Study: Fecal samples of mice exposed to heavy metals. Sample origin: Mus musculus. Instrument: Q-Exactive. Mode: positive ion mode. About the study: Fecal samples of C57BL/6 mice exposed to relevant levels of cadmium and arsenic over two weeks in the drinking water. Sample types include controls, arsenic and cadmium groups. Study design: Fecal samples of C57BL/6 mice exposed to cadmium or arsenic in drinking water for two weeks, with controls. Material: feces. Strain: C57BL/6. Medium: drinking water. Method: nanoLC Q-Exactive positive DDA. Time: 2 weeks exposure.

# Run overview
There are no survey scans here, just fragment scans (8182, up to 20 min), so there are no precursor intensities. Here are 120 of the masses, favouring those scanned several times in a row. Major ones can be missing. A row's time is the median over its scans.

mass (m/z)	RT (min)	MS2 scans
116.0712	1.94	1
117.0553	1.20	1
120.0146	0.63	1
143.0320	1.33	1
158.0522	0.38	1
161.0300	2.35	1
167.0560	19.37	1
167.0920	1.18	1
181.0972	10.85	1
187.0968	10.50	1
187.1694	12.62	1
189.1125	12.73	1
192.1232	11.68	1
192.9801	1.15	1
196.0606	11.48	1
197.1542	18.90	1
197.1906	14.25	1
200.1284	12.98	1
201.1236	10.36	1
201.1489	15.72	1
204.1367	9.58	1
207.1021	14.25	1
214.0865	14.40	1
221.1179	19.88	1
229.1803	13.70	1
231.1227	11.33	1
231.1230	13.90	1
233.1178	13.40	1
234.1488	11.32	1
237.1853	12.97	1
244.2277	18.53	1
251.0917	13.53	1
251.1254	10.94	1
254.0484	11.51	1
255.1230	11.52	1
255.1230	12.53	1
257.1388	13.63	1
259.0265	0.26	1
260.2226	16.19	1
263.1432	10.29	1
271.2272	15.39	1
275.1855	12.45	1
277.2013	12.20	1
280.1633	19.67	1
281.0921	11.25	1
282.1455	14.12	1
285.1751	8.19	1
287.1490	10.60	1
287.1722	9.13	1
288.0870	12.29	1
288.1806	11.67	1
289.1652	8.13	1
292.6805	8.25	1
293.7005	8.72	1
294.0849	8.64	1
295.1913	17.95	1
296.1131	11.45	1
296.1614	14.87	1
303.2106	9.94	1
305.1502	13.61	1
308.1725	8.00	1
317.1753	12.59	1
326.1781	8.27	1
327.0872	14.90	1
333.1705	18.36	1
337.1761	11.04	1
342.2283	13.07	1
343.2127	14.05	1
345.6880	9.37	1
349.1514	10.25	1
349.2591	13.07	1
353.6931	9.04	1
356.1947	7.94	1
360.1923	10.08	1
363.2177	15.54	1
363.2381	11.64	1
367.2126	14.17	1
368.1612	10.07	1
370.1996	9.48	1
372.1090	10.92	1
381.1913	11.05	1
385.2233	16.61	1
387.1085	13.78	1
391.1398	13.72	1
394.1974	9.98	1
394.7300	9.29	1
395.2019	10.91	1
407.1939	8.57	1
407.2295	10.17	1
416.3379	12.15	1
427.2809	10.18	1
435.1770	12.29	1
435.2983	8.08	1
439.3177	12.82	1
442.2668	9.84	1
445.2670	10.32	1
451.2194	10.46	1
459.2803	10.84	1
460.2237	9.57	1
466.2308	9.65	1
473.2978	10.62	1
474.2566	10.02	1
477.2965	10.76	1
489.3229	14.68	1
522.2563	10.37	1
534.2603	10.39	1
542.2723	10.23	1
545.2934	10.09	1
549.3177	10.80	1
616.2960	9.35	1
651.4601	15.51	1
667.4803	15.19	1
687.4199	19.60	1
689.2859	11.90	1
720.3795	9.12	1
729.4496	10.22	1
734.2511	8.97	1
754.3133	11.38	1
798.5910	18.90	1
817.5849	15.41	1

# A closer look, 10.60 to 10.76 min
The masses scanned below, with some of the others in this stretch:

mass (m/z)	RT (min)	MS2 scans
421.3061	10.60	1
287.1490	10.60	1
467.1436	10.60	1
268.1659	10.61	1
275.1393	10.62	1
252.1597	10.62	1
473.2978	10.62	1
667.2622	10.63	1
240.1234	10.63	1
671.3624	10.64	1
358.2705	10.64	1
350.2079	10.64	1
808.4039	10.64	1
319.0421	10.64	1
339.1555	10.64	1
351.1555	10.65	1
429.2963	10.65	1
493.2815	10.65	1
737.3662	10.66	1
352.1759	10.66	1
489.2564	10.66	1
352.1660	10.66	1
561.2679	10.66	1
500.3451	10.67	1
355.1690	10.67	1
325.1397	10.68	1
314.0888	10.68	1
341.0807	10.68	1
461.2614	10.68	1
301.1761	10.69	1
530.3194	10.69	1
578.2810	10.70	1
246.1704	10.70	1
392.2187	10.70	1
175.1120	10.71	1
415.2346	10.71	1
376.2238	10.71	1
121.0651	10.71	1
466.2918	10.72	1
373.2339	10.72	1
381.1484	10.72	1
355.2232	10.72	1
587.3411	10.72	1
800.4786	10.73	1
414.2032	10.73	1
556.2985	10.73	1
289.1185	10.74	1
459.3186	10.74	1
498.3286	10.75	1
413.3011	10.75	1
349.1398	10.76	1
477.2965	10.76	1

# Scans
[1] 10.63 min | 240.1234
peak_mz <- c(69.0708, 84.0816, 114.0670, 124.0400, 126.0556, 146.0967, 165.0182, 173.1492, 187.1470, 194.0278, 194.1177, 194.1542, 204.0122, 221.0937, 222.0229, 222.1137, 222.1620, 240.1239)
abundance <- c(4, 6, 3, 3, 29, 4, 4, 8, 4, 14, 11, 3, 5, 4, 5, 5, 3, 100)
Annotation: Likely formula C12H17NO4 ([M+H]+, ion C12H18NO4+).
Fragment ions: 69.0708: C5H9+; 84.0816: C5H10N+; 124.0400: C6H6NO2+; 126.0556: C6H8NO2+; 146.0967: C10H12N+ (C2H6O4 lost); 194.1177: C11H16NO2+ (CH2O2 lost); 222.1137: C12H16NO3+ (H2O lost); 240.1239: C12H18NO4+ precursor

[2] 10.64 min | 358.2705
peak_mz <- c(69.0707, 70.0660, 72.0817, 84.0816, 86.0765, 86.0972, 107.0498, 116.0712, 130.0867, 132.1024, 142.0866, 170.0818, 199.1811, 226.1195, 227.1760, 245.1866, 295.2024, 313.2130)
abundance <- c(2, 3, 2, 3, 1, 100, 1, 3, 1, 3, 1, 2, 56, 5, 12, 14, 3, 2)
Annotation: Likely formula C18H35N3O4 ([M+H]+, ion C18H36N3O4+).
Possible structures for C18H35N3O4 [M+H]+ (probability): Leu-leu-leu, CC(C)CC(N)C(=O)NC(CC(C)C)C(=O)NC(CC(C)C)C(=O)O: 0.15; Ile-Ile-Ile, CCC(C)C(N)C(=O)NC(C(=O)NC(C(=O)O)C(C)CC)C(C)CC: 0.04; something else: 0.81
Fragment ions: 86.0972: C5H12N+; 199.1811: C11H23N2O+; 227.1760: C12H23N2O2+; 245.1866: C12H25N2O3+

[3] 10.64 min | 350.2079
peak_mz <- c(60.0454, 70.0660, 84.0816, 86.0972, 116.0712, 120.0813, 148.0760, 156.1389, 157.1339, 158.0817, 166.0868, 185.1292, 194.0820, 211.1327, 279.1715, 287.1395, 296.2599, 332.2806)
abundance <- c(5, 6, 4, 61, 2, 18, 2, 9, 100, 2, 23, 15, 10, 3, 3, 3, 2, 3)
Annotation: Likely formula C18H27N3O4 ([M+H]+, ion C18H28N3O4+).
Possible structures for C18H27N3O4 [M+H]+ (probability): Ala-Ile-Phe, CCC(C)C(NC(=O)C(C)N)C(=O)NC(Cc1ccccc1)C(=O)O: 0.08; Leu-Ala-Phe, CC(C)CC(N)C(=O)NC(C)C(=O)NC(Cc1ccccc1)C(=O)O: 0.05; something else: 0.87
Fragment ions: 60.0454: C2H6NO+; 70.0660: C4H8N+; 86.0972: C5H12N+; 120.0813: C8H10N+; 156.1389: C9H18NO+; 157.1339: C8H17N2O+; 166.0868: C9H12NO2+; 185.1292: C9H17N2O2+; 194.0820: C10H12NO3+

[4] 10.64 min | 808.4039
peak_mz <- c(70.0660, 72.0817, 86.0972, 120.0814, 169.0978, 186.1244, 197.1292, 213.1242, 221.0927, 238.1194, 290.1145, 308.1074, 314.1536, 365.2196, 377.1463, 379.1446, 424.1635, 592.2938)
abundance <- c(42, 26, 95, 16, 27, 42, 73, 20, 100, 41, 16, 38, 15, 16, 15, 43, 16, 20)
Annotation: Small ions: 120.0814 C8H10N+, 86.0972 C5H12N+, 72.0817 C4H10N+, 70.0660 C4H8N+. Possible markers: 120.0814 (phenylalanine immonium), 86.0972 (leucine or isoleucine immonium), 70.0660 (proline immonium).

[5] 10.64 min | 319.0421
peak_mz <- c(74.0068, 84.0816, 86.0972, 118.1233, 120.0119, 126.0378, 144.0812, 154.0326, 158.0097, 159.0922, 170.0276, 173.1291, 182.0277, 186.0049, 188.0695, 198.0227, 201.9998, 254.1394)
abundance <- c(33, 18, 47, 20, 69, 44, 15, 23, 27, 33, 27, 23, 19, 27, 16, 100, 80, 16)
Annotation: Likely formula C11H14N2O5S2 ([M+H]+, ion C11H15N2O5S2+).
Fragment ions: 74.0068: C2H4NS+; 84.0816: C5H10N+; 86.0972: C5H12N+; 120.0119: C3H6NO2S+; 126.0378: C6H8NS+; 144.0812: C10H10N+; 154.0326: C7H8NOS+; 159.0922: C10H11N2+; 170.0276: C7H8NO2S+; 182.0277: C8H8NO2S+; 186.0049: C7H8NOS2+; 198.0227: C8H8NO3S+; 201.9998: C7H8NO2S2+

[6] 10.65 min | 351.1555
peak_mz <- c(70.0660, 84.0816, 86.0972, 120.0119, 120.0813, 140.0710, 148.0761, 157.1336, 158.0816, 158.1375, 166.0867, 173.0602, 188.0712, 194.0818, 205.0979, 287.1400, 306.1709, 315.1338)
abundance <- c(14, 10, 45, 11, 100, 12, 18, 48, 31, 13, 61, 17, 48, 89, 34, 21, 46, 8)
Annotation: Likely formula C17H22N2O6 ([M+H]+, ion C17H23N2O6+).
Fragment ions: 70.0660: C4H8N+; 84.0816: C5H10N+; 86.0972: C5H12N+; 120.0813: C8H10N+; 140.0710: C7H10NO2+; 148.0761: C9H10NO+; 157.1336: C8H17N2O+; 158.0816: C7H12NO3+; 166.0867: C9H12NO2+; 173.0602: C11H9O2+; 188.0712: C11H10NO2+; 194.0818: C10H12NO3+; 205.0979: C11H13N2O2+; 287.1400: C16H19N2O3+ (CH2O2 + H2O lost)

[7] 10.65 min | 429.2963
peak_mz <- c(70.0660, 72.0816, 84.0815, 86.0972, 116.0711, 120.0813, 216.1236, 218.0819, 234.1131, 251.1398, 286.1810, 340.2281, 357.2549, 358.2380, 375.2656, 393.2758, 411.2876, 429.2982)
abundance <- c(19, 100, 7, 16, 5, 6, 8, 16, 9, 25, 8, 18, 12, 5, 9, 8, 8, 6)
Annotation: Likely formula C22H40N2O6 ([M+H]+, ion C22H41N2O6+).
Fragment ions: 70.0660: C4H8N+; 72.0816: C4H10N+; 84.0815: C5H10N+; 86.0972: C5H12N+; 116.0711: C5H10NO2+; 120.0813: C8H10N+; 216.1236: C10H18NO4+; 218.0819: C12H12NO3+; 234.1131: C13H16NO3+; 340.2281: C22H30NO2+; 357.2549: C22H33N2O2+; 358.2380: C22H32NO3+; 375.2656: C22H35N2O3+ (3 H2O lost); 393.2758: C22H37N2O4+ (2 H2O lost); 411.2876: C22H39N2O5+ (H2O lost); 429.2982: C22H41N2O6+ precursor

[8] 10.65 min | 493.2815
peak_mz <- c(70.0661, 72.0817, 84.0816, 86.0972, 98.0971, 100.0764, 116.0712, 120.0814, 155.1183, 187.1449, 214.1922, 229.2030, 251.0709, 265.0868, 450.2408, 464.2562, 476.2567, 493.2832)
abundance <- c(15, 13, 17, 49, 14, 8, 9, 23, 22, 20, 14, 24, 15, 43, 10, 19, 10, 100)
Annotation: Best ion formula, uncertain: C28H37N4O4+.
Possible structures for C28H36N4O4 [M+H]+ (probability): O=C1C2c3cc(ccc3OC2c2ccc(O)cc2)C2CC(O)=NCCCN1CCCCNCCCN2: 0.21; something else: 0.79
Fragment ions: 70.0661: C4H8N+; 72.0817: C4H10N+; 84.0816: C5H10N+; 86.0972: C5H12N+; 98.0971: C6H12N+; 100.0764: C5H10NO+; 116.0712: C5H10NO2+; 120.0814: C8H10N+; 155.1183: C8H15N2O+; 187.1449: C9H19N2O2+; 214.1922: C11H24N3O+; 229.2030: C11H25N4O+; 251.0709: C16H11O3+; 265.0868: C17H13O3+; 450.2408: C26H32N3O4+ (C2H5N lost); 464.2562: C27H34N3O4+ (CH3N lost); 476.2567: C28H34N3O4+ (NH3 lost); 493.2832: C28H37N4O4+ precursor

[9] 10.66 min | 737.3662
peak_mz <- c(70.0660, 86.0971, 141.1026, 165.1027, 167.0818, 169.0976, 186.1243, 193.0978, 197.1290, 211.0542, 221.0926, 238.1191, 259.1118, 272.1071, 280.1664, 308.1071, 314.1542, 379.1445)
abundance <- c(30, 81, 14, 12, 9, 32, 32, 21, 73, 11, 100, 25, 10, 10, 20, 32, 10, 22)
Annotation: Small ions: 86.0971 C5H12N+, 70.0660 C4H8N+. Possible markers: 86.0971 (leucine or isoleucine immonium), 70.0660 (proline immonium).

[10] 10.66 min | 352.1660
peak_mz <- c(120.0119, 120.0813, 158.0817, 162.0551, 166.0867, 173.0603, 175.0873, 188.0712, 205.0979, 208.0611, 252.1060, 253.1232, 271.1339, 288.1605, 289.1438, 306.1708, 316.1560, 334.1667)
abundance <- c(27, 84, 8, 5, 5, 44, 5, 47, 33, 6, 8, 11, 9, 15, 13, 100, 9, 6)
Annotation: Ion formula C20H22N3O3+; adduct and structure open. Class: Carboxylic acids and derivatives.
Fragment ions: 120.0813: C8H10N+; 158.0817: C7H12NO3+; 162.0551: C9H8NO2+; 166.0867: C9H12NO2+; 173.0603: C11H9O2+; 175.0873: C10H11N2O+; 188.0712: C11H10NO2+; 205.0979: C11H13N2O2+; 253.1232: C17H17O2+ (C3H5N3O lost); 271.1339: C17H19O3+ (C3H3N3 lost); 289.1438: C15H19N3O3+•

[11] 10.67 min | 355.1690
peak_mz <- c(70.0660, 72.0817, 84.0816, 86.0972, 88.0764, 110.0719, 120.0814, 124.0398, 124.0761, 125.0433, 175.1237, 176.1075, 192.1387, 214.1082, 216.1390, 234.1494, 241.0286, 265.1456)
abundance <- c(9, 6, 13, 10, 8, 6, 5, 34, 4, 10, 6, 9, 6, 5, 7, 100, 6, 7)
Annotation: Tentative formulas, best first: C17H27N2O4S+ 0.53. If right, neutral C17H26N2O4S, [M+H]+. If C17H27N2O4S+: fragments: 265.1456 C15H21O4+, 241.0286 C9H9N2O4S+, 234.1494 C14H20NO2+, 216.1390 C14H18NO+, 214.1082 C10H16NO4+, 192.1387 C12H18NO+, 176.1075 C11H14NO+, 175.1237 C11H15N2+, 124.0761 C7H10NO+, 124.0398 C6H6NO2+, 120.0814 C8H10N+, 88.0764 C4H10NO+, 86.0972 C5H12N+, 84.0816 C5H10N+, 72.0817 C4H10N+, 70.0660 C4H8N+.

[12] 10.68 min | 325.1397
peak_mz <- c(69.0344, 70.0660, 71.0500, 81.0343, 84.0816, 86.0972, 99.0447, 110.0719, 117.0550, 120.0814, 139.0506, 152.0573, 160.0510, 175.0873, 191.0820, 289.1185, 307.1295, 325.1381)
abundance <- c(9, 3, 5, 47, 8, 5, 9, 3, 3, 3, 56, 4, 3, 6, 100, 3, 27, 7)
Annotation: [M+H]+ of C15H20N2O6, probably Quinoxalinedione + 2Methyl +, Cc1cc2[nH]c(=O)c(=O)n(CC(O)C(O)C(O)CO)c2cc1C.
Possible structures for C15H20N2O6 [M+H]+ (probability): Quinoxalinedione + 2Methyl +, Cc1cc2[nH]c(=O)c(=O)n(CC(O)C(O)C(O)CO)c2cc1C: 0.80; something else: 0.20
Fragment ions: 69.0344: C4H5O+; 71.0500: C4H7O+; 81.0343: C5H5O+; 84.0816: C5H10N+; 86.0972: C5H12N+; 99.0447: C5H7O2+; 139.0506: C6H7N2O2+; 175.0873: C10H11N2O+; 191.0820: C10H11N2O2+; 307.1295: C15H19N2O5+ (H2O lost); 325.1381: C15H21N2O6+ precursor

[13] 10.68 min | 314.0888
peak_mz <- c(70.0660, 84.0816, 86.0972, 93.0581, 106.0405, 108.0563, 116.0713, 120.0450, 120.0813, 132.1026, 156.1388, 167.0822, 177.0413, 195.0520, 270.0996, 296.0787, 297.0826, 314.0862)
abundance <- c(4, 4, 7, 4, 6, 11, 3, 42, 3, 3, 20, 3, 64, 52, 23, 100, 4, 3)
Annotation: Tentatively 4-[(2,4-dioxo-1H-pteridin-6-yl)methylamino]benzoic acid, O=C(O)c1ccc(NCc2cnc3[nH]c(=O)[nH]c(=O)c3n2)cc1 (C14H11N5O4, [M+H]+).
Possible structures for C14H11N5O4 [M+H]+ (probability): 4-[(2,4-dioxo-1H-pteridin-6-yl)methylamino]benzoic acid, O=C(O)c1ccc(NCc2cnc3[nH]c(=O)[nH]c(=O)c3n2)cc1: 0.66; something else: 0.34
Fragment ions: 106.0405: C5H4N3+; 108.0563: C5H6N3+; 120.0450: C7H6NO+; 177.0413: C7H5N4O2+; 195.0520: C7H7N4O3+; 270.0996: C13H12N5O2+ (CO2 lost); 296.0787: C14H10N5O3+ (H2O lost)

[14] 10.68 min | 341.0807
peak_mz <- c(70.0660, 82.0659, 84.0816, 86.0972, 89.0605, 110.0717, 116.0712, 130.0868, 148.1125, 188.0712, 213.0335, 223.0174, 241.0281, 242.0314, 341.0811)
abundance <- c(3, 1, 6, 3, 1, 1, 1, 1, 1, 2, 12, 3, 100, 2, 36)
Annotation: Tentative formulas, best first: C14H17N2O6S+ 0.68; C17H14ClN4O2+ 0.31. If right, neutral C14H16N2O6S, [M+H]+. If C14H17N2O6S+: fragments: 241.0281 C9H9N2O4S+, 213.0335 C8H9N2O3S+, 84.0816 C5H10N+.

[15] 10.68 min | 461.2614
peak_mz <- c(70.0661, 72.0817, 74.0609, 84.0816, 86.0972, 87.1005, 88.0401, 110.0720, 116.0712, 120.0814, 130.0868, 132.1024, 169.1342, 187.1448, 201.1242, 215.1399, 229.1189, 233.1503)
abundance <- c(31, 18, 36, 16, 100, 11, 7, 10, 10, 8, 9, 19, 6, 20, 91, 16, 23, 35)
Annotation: Likely formula C20H36N4O8 ([M+H]+, ion C20H37N4O8+).
Fragment ions: 70.0661: C4H8N+; 72.0817: C4H10N+; 74.0609: C3H8NO+; 84.0816: C5H10N+; 86.0972: C5H12N+; 88.0401: C3H6NO2+; 110.0720: C5H8N3+; 116.0712: C5H10NO2+; 120.0814: C8H10N+; 130.0868: C6H12NO2+; 132.1024: C6H14NO2+; 169.1342: C9H17N2O+; 187.1448: C9H19N2O2+; 201.1242: C9H17N2O3+; 215.1399: C10H19N2O3+; 229.1189: C10H17N2O4+; 233.1503: C10H21N2O4+

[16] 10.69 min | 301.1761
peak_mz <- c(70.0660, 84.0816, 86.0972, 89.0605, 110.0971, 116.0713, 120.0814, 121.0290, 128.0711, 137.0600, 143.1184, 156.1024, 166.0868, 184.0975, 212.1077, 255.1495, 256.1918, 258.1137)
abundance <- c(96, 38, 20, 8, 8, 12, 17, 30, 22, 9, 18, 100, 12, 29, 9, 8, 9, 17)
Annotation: Likely formula C14H24N2O5 ([M+H]+, ion C14H25N2O5+).
Fragment ions: 70.0660: C4H8N+; 84.0816: C5H10N+; 86.0972: C5H12N+; 89.0605: C4H9O2+; 110.0971: C7H12N+; 116.0713: C5H10NO2+; 120.0814: C8H10N+; 121.0290: C7H5O2+; 128.0711: C6H10NO2+; 137.0600: C8H9O2+; 143.1184: C7H15N2O+; 156.1024: C8H14NO2+; 166.0868: C9H12NO2+; 184.0975: C9H14NO3+; 212.1077: C14H14NO+

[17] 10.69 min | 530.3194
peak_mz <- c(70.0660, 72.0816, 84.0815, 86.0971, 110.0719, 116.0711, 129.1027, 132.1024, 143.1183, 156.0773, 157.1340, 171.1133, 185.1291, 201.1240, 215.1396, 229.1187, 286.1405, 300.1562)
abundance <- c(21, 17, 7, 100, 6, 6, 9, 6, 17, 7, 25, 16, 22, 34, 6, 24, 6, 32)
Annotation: Small ions: 156.0773 C6H10N3O2+, 116.0711 C5H10NO2+, 110.0719 C5H8N3+, 86.0971 C5H12N+, 84.0815 C5H10N+, 72.0816 C4H10N+, 70.0660 C4H8N+. Possible markers: 86.0971 (leucine or isoleucine immonium), 70.0660 (proline immonium).

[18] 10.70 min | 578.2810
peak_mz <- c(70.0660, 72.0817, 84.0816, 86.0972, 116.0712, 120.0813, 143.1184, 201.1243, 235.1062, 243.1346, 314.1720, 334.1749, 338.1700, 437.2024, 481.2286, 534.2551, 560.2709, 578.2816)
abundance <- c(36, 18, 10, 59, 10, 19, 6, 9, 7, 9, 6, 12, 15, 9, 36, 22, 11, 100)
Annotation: Likely formula C25H41N5O9 ([M+Na]+, ion C25H41N5NaO9+). Class: Polypeptides.
Fragment ions: 70.0660: C4H8N+; 72.0817: C4H10N+; 84.0816: C5H10N+; 86.0972: C5H12N+; 116.0712: C5H10NO2+; 120.0813: C8H10N+; 143.1184: C7H15N2O+; 201.1243: C9H17N2O3+; 235.1062: C10H16N2NaO3+; 243.1346: C11H19N2O4+; 314.1720: C14H24N3O5+; 437.2024: C18H30N4NaO7+; 481.2286: C20H34N4NaO8+ (C5H7NO lost); 534.2551: C23H37N5NaO8+ (C2H4O lost); 560.2709: C25H39N5NaO8+ (H2O lost); 578.2816: C25H41N5NaO9+ precursor

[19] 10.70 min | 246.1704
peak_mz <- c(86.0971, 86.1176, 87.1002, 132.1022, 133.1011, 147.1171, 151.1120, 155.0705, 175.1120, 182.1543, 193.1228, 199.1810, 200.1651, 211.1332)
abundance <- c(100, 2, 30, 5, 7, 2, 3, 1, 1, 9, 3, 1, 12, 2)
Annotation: Ion formula C12H24NO4+; adduct and structure open.
Fragment ions: 86.0971: C5H12N+; 132.1022: C6H14NO2+; 133.1011: C10H13+; 182.1543: C11H20NO+ (CH2O2 + H2O lost); 200.1651: C11H22NO2+ (CH2O2 lost)

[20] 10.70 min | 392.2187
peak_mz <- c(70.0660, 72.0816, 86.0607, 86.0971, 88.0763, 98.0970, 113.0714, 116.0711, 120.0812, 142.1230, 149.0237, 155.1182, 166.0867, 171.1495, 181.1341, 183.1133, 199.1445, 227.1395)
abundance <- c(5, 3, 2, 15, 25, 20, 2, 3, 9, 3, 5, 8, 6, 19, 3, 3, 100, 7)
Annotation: Best ion formula, uncertain: C20H30N3O5+.
Fragment ions: 70.0660: C4H8N+; 86.0971: C5H12N+; 88.0763: C4H10NO+; 98.0970: C6H12N+; 120.0812: C8H10N+; 149.0237: C8H5O3+; 155.1182: C8H15N2O+; 166.0867: C9H12NO2+; 171.1495: C9H19N2O+; 199.1445: C10H19N2O2+; 227.1395: C11H19N2O3+

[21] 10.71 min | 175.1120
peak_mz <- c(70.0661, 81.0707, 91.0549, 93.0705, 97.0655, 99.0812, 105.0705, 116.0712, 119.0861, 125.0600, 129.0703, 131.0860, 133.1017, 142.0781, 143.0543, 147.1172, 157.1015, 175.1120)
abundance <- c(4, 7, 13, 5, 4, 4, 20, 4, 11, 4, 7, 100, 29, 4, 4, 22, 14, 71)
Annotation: Ion formula C12H15O+; adduct and structure open.
Fragment ions: 81.0707: C6H9+ (C6H6O lost); 91.0549: C7H7+ (C5H8O lost); 93.0705: C7H9+ (C5H6O lost); 97.0655: C6H9O+ (C6H6 lost); 105.0705: C8H9+ (C4H6O lost); 119.0861: C9H11+ (C3H4O lost); 129.0703: C10H9+ (C2H6O lost); 131.0860: C10H11+ (C2H4O lost); 133.1017: C10H13+ (C2H2O lost); 147.1172: C11H15+ (CO lost); 157.1015: C12H13+ (H2O lost); 175.1120: C12H15O+ precursor

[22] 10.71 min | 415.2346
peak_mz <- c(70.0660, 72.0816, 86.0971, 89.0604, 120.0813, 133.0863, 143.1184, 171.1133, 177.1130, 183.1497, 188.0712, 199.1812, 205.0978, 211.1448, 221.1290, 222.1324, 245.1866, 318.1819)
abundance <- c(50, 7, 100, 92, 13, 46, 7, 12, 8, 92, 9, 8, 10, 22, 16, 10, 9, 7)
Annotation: Likely formula C22H30N4O4 ([M+H]+, ion C22H31N4O4+).
Fragment ions: 70.0660: C4H8N+; 72.0816: C4H10N+; 86.0971: C5H12N+; 120.0813: C8H10N+; 143.1184: C7H15N2O+; 171.1133: C8H15N2O2+; 183.1497: C10H19N2O+; 188.0712: C11H10NO2+; 199.1812: C11H23N2O+; 205.0978: C11H13N2O2+; 211.1448: C11H19N2O2+; 221.1290: C12H17N2O2+; 245.1866: C12H25N2O3+; 318.1819: C17H24N3O3+ (C5H7NO lost)

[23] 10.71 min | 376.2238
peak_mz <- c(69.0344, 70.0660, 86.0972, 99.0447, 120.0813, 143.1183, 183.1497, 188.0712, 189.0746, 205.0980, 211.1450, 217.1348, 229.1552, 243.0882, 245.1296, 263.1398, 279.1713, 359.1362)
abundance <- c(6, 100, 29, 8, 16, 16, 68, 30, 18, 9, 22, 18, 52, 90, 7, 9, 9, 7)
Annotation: Best ion formula, uncertain: C20H30N3O4+.
Possible structures for C20H29N3O4 [M+H]+ (probability): Phe-Pro-Ile, CCC(C)C(NC(=O)C1CCCN1C(=O)C(N)Cc1ccccc1)C(=O)O: 0.20; Leu-Pro-Phe, CC(C)CC(N)C(=O)N1CCCC1C(=O)NC(Cc1ccccc1)C(=O)O: 0.08; Ile-Pro-Phe, CCC(C)C(N)C(=O)N1CCCC1C(=O)NC(Cc1ccccc1)C(=O)O: 0.08; Pro-Leu-Phe, CC(C)CC(NC(=O)C1CCCN1)C(=O)NC(Cc1ccccc1)C(=O)O: 0.05; something else: 0.59
Fragment ions: 69.0344: C4H5O+; 70.0660: C4H8N+; 86.0972: C5H12N+; 99.0447: C5H7O2+; 120.0813: C8H10N+; 143.1183: C7H15N2O+; 183.1497: C10H19N2O+; 188.0712: C11H10NO2+; 205.0980: C11H13N2O2+; 211.1450: C11H19N2O2+; 217.1348: C13H17N2O+; 229.1552: C11H21N2O3+; 245.1296: C14H17N2O2+; 263.1398: C14H19N2O3+; 279.1713: C15H23N2O3+ (C5H7NO lost)

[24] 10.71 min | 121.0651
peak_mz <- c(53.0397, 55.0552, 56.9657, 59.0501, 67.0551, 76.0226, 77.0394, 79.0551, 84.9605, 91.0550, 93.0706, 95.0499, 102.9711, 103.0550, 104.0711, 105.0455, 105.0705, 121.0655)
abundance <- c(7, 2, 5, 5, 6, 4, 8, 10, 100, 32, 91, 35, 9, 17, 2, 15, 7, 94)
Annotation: Ion formula C8H9O+; adduct and structure open.
Fragment ions: 53.0397: C4H5+ (C4H4O lost); 67.0551: C5H7+ (C3H2O lost); 77.0394: C6H5+ (C2H4O lost); 79.0551: C6H7+ (C2H2O lost); 91.0550: C7H7+ (CH2O lost); 93.0706: C7H9+ (CO lost); 95.0499: C6H7O+ (C2H2 lost); 103.0550: C8H7+ (H2O lost); 121.0655: C8H9O+ precursor

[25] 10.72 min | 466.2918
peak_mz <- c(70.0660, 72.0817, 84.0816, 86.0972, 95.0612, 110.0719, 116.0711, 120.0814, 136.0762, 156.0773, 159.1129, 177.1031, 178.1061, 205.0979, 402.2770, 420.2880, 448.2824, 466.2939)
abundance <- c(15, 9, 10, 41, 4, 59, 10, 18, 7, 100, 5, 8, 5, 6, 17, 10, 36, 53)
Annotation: Best ion formula, uncertain: C24H40N3O6+.
Fragment ions: 70.0660: C4H8N+; 72.0817: C4H10N+; 84.0816: C5H10N+; 86.0972: C5H12N+; 95.0612: C5H7N2+; 110.0719: C5H8N3+; 116.0711: C5H10NO2+; 120.0814: C8H10N+; 136.0762: C8H10NO+; 156.0773: C6H10N3O2+; 159.1129: C7H15N2O2+; 177.1031: C10H13N2O+; 205.0979: C11H13N2O2+; 402.2770: C23H36N3O3+ (CH2O2 + H2O lost); 420.2880: C23H38N3O4+ (CH2O2 lost); 448.2824: C24H38N3O5+ (H2O lost); 466.2939: C24H40N3O6+ precursor

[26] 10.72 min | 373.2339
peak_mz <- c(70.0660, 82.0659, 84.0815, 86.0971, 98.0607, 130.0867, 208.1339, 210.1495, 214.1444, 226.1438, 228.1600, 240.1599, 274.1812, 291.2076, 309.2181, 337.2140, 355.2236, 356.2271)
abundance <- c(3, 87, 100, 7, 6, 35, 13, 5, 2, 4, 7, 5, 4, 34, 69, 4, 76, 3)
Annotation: Likely formula C18H32N2O6 ([M+H]+, ion C18H33N2O6+).
Fragment ions: 82.0659: C5H8N+; 84.0815: C5H10N+; 86.0971: C5H12N+; 98.0607: C5H8NO+; 130.0867: C6H12NO2+; 208.1339: C12H18NO2+; 210.1495: C12H20NO2+; 228.1600: C12H22NO3+; 240.1599: C13H22NO3+; 291.2076: C17H27N2O2+; 309.2181: C17H29N2O3+ (CH2O2 + H2O lost); 337.2140: C18H29N2O4+ (2 H2O lost); 355.2236: C18H31N2O5+ (H2O lost)

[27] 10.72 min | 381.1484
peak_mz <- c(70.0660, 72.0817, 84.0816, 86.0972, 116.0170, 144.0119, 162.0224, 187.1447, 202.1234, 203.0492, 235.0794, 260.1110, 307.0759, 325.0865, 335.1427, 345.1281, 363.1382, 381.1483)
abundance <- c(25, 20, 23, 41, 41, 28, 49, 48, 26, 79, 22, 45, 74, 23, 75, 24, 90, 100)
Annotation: Likely formula C18H24N2O5S ([M+H]+, ion C18H25N2O5S+).
Fragment ions: 70.0660: C4H8N+; 72.0817: C4H10N+; 84.0816: C5H10N+; 86.0972: C5H12N+; 116.0170: C4H6NOS+; 144.0119: C5H6NO2S+; 162.0224: C5H8NO3S+; 187.1447: C9H19N2O2+; 202.1234: C13H16NO+; 203.0492: C7H11N2O3S+; 235.0794: C13H15O2S+; 260.1110: C15H18NOS+; 307.0759: C14H15N2O4S+ (C4H10O lost); 325.0865: C14H17N2O5S+ (C4H8 lost); 335.1427: C17H23N2O3S+ (CH2O2 lost); 345.1281: C18H21N2O3S+ (2 H2O lost); 363.1382: C18H23N2O4S+ (H2O lost); 381.1483: C18H25N2O5S+ precursor

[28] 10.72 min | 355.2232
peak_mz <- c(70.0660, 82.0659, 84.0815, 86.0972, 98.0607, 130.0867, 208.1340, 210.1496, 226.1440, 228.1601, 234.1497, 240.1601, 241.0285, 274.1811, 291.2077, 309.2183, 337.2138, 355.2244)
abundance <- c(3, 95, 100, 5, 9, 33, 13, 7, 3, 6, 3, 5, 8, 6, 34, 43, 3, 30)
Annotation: Comes out with scan 26, and the two masses fit one molecule, C18H32N2O6, as [M+H]+ there and [M+H-H2O]+ here. The ion is then C18H31N2O5+.
Fragment ions: 82.0659: C5H8N+; 84.0815: C5H10N+; 86.0972: C5H12N+; 98.0607: C5H8NO+; 130.0867: C6H12NO2+; 208.1340: C12H18NO2+; 210.1496: C12H20NO2+; 228.1601: C12H22NO3+; 240.1601: C13H22NO3+; 274.1811: C17H24NO2+; 291.2077: C17H27N2O2+ (CH2O2 + H2O lost); 309.2183: C17H29N2O3+ (CH2O2 lost); 355.2244: C18H31N2O5+ precursor

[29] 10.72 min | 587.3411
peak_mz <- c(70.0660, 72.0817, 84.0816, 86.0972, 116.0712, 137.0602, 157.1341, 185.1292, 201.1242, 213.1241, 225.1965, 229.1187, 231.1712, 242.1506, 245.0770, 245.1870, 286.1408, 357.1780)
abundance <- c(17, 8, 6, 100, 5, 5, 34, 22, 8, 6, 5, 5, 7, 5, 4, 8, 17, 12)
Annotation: Likely formula C26H46N6O9 ([M+H]+, ion C26H47N6O9+).
Fragment ions: 70.0660: C4H8N+; 72.0817: C4H10N+; 84.0816: C5H10N+; 86.0972: C5H12N+; 116.0712: C5H10NO2+; 137.0602: C8H9O2+; 157.1341: C8H17N2O+; 185.1292: C9H17N2O2+; 201.1242: C9H17N2O3+; 213.1241: C10H17N2O3+; 225.1965: C13H25N2O+; 229.1187: C10H17N2O4+; 231.1712: C11H23N2O3+; 242.1506: C11H20N3O3+; 245.1870: C12H25N2O3+; 286.1408: C12H20N3O5+; 357.1780: C15H25N4O6+

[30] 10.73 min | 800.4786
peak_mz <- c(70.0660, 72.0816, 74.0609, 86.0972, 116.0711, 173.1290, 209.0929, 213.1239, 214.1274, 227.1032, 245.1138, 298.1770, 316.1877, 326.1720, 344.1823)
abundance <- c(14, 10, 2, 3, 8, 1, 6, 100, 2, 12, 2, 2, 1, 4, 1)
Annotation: Small ions: 116.0711 C5H10NO2+, 72.0816 C4H10N+, 70.0660 C4H8N+.

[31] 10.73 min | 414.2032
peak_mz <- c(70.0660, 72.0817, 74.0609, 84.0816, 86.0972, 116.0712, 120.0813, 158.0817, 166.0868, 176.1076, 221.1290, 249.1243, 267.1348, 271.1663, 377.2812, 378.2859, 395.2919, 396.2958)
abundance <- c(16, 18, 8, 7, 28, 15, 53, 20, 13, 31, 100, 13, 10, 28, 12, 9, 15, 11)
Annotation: [M+H]+ of C22H27N3O5; a weak lead is Phe-Thr-Phe, CC(O)C(NC(=O)C(N)Cc1ccccc1)C(=O)NC(Cc1ccccc1)C(=O)O or something close to it.
Possible structures for C22H27N3O5 [M+H]+ (probability): Phe-Thr-Phe, CC(O)C(NC(=O)C(N)Cc1ccccc1)C(=O)NC(Cc1ccccc1)C(=O)O: 0.10; Thr-Phe-Phe, CC(O)C(N)C(=O)NC(Cc1ccccc1)C(=O)NC(Cc1ccccc1)C(=O)O: 0.03; something else: 0.87
Fragment ions: 70.0660: C4H8N+; 72.0817: C4H10N+; 74.0609: C3H8NO+; 84.0816: C5H10N+; 86.0972: C5H12N+; 116.0712: C5H10NO2+; 120.0813: C8H10N+; 158.0817: C7H12NO3+; 166.0868: C9H12NO2+; 176.1076: C11H14NO+; 221.1290: C12H17N2O2+; 249.1243: C13H17N2O3+; 267.1348: C13H19N2O4+; 271.1663: C13H23N2O4+

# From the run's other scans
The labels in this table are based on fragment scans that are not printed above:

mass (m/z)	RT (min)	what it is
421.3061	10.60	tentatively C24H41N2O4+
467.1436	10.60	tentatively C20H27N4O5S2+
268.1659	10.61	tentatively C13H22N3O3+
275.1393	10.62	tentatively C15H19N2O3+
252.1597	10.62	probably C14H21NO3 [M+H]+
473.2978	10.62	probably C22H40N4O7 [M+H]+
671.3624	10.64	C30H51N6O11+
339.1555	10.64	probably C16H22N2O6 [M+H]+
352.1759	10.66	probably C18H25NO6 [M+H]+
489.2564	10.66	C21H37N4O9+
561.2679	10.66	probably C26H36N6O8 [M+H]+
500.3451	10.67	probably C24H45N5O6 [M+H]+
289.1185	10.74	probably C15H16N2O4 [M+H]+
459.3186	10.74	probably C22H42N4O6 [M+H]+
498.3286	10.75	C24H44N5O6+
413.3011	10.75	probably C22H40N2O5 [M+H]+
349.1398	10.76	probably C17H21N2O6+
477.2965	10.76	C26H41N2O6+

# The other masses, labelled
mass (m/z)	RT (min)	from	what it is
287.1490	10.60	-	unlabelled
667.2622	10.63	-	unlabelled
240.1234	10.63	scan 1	probably C12H17NO4 [M+H]+
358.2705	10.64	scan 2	probably C18H35N3O4 [M+H]+
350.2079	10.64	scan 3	probably C18H27N3O4 [M+H]+
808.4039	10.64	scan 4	unlabelled
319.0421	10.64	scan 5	probably C11H14N2O5S2 [M+H]+
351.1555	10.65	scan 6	probably C17H22N2O6 [M+H]+
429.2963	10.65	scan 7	probably C22H40N2O6 [M+H]+
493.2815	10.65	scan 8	tentatively C28H37N4O4+
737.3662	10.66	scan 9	unlabelled
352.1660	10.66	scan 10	C20H22N3O3+
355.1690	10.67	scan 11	unlabelled
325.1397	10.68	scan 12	likely Quinoxalinedione + 2Methyl +, C15H20N2O6 [M+H]+
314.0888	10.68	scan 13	tentatively 4-[(2,4-dioxo-1H-pteridin-6-yl)methylamino]benzoic acid, C14H11N5O4 [M+H]+
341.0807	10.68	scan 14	unlabelled
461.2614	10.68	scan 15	probably C20H36N4O8 [M+H]+
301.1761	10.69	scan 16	probably C14H24N2O5 [M+H]+
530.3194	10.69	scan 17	unlabelled
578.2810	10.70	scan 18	probably C25H41N5O9 [M+Na]+
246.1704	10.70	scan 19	C12H24NO4+
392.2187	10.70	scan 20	tentatively C20H30N3O5+
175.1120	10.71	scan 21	C12H15O+
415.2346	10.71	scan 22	probably C22H30N4O4 [M+H]+
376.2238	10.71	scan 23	tentatively C20H30N3O4+
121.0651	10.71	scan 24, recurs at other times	C8H9O+ (perhaps background, or a peak's tail)
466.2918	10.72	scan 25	tentatively C24H40N3O6+
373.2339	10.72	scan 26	probably C18H32N2O6 [M+H]+
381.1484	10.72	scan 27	probably C18H24N2O5S [M+H]+
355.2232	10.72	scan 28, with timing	probably [M+H-H2O]+ of the molecule that gives 373.2339 (C18H32N2O6)
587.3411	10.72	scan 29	probably C26H46N6O9 [M+H]+
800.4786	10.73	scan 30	unlabelled
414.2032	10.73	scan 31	tentatively Phe-Thr-Phe or an isomer, C22H27N3O5 [M+H]+
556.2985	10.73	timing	probably [M+H]+ of the molecule that gives 578.2810 (C25H41N5O9)

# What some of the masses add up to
- At 10.70 min, 2 masses probably come from one molecule, C25H41N5O9: 578.2810 [M+Na]+ and 556.2985 [M+H]+.
- At 10.72 min, 2 masses probably come from one molecule, C18H32N2O6: 373.2339 [M+H]+ and 355.2232 [M+H-H2O]+.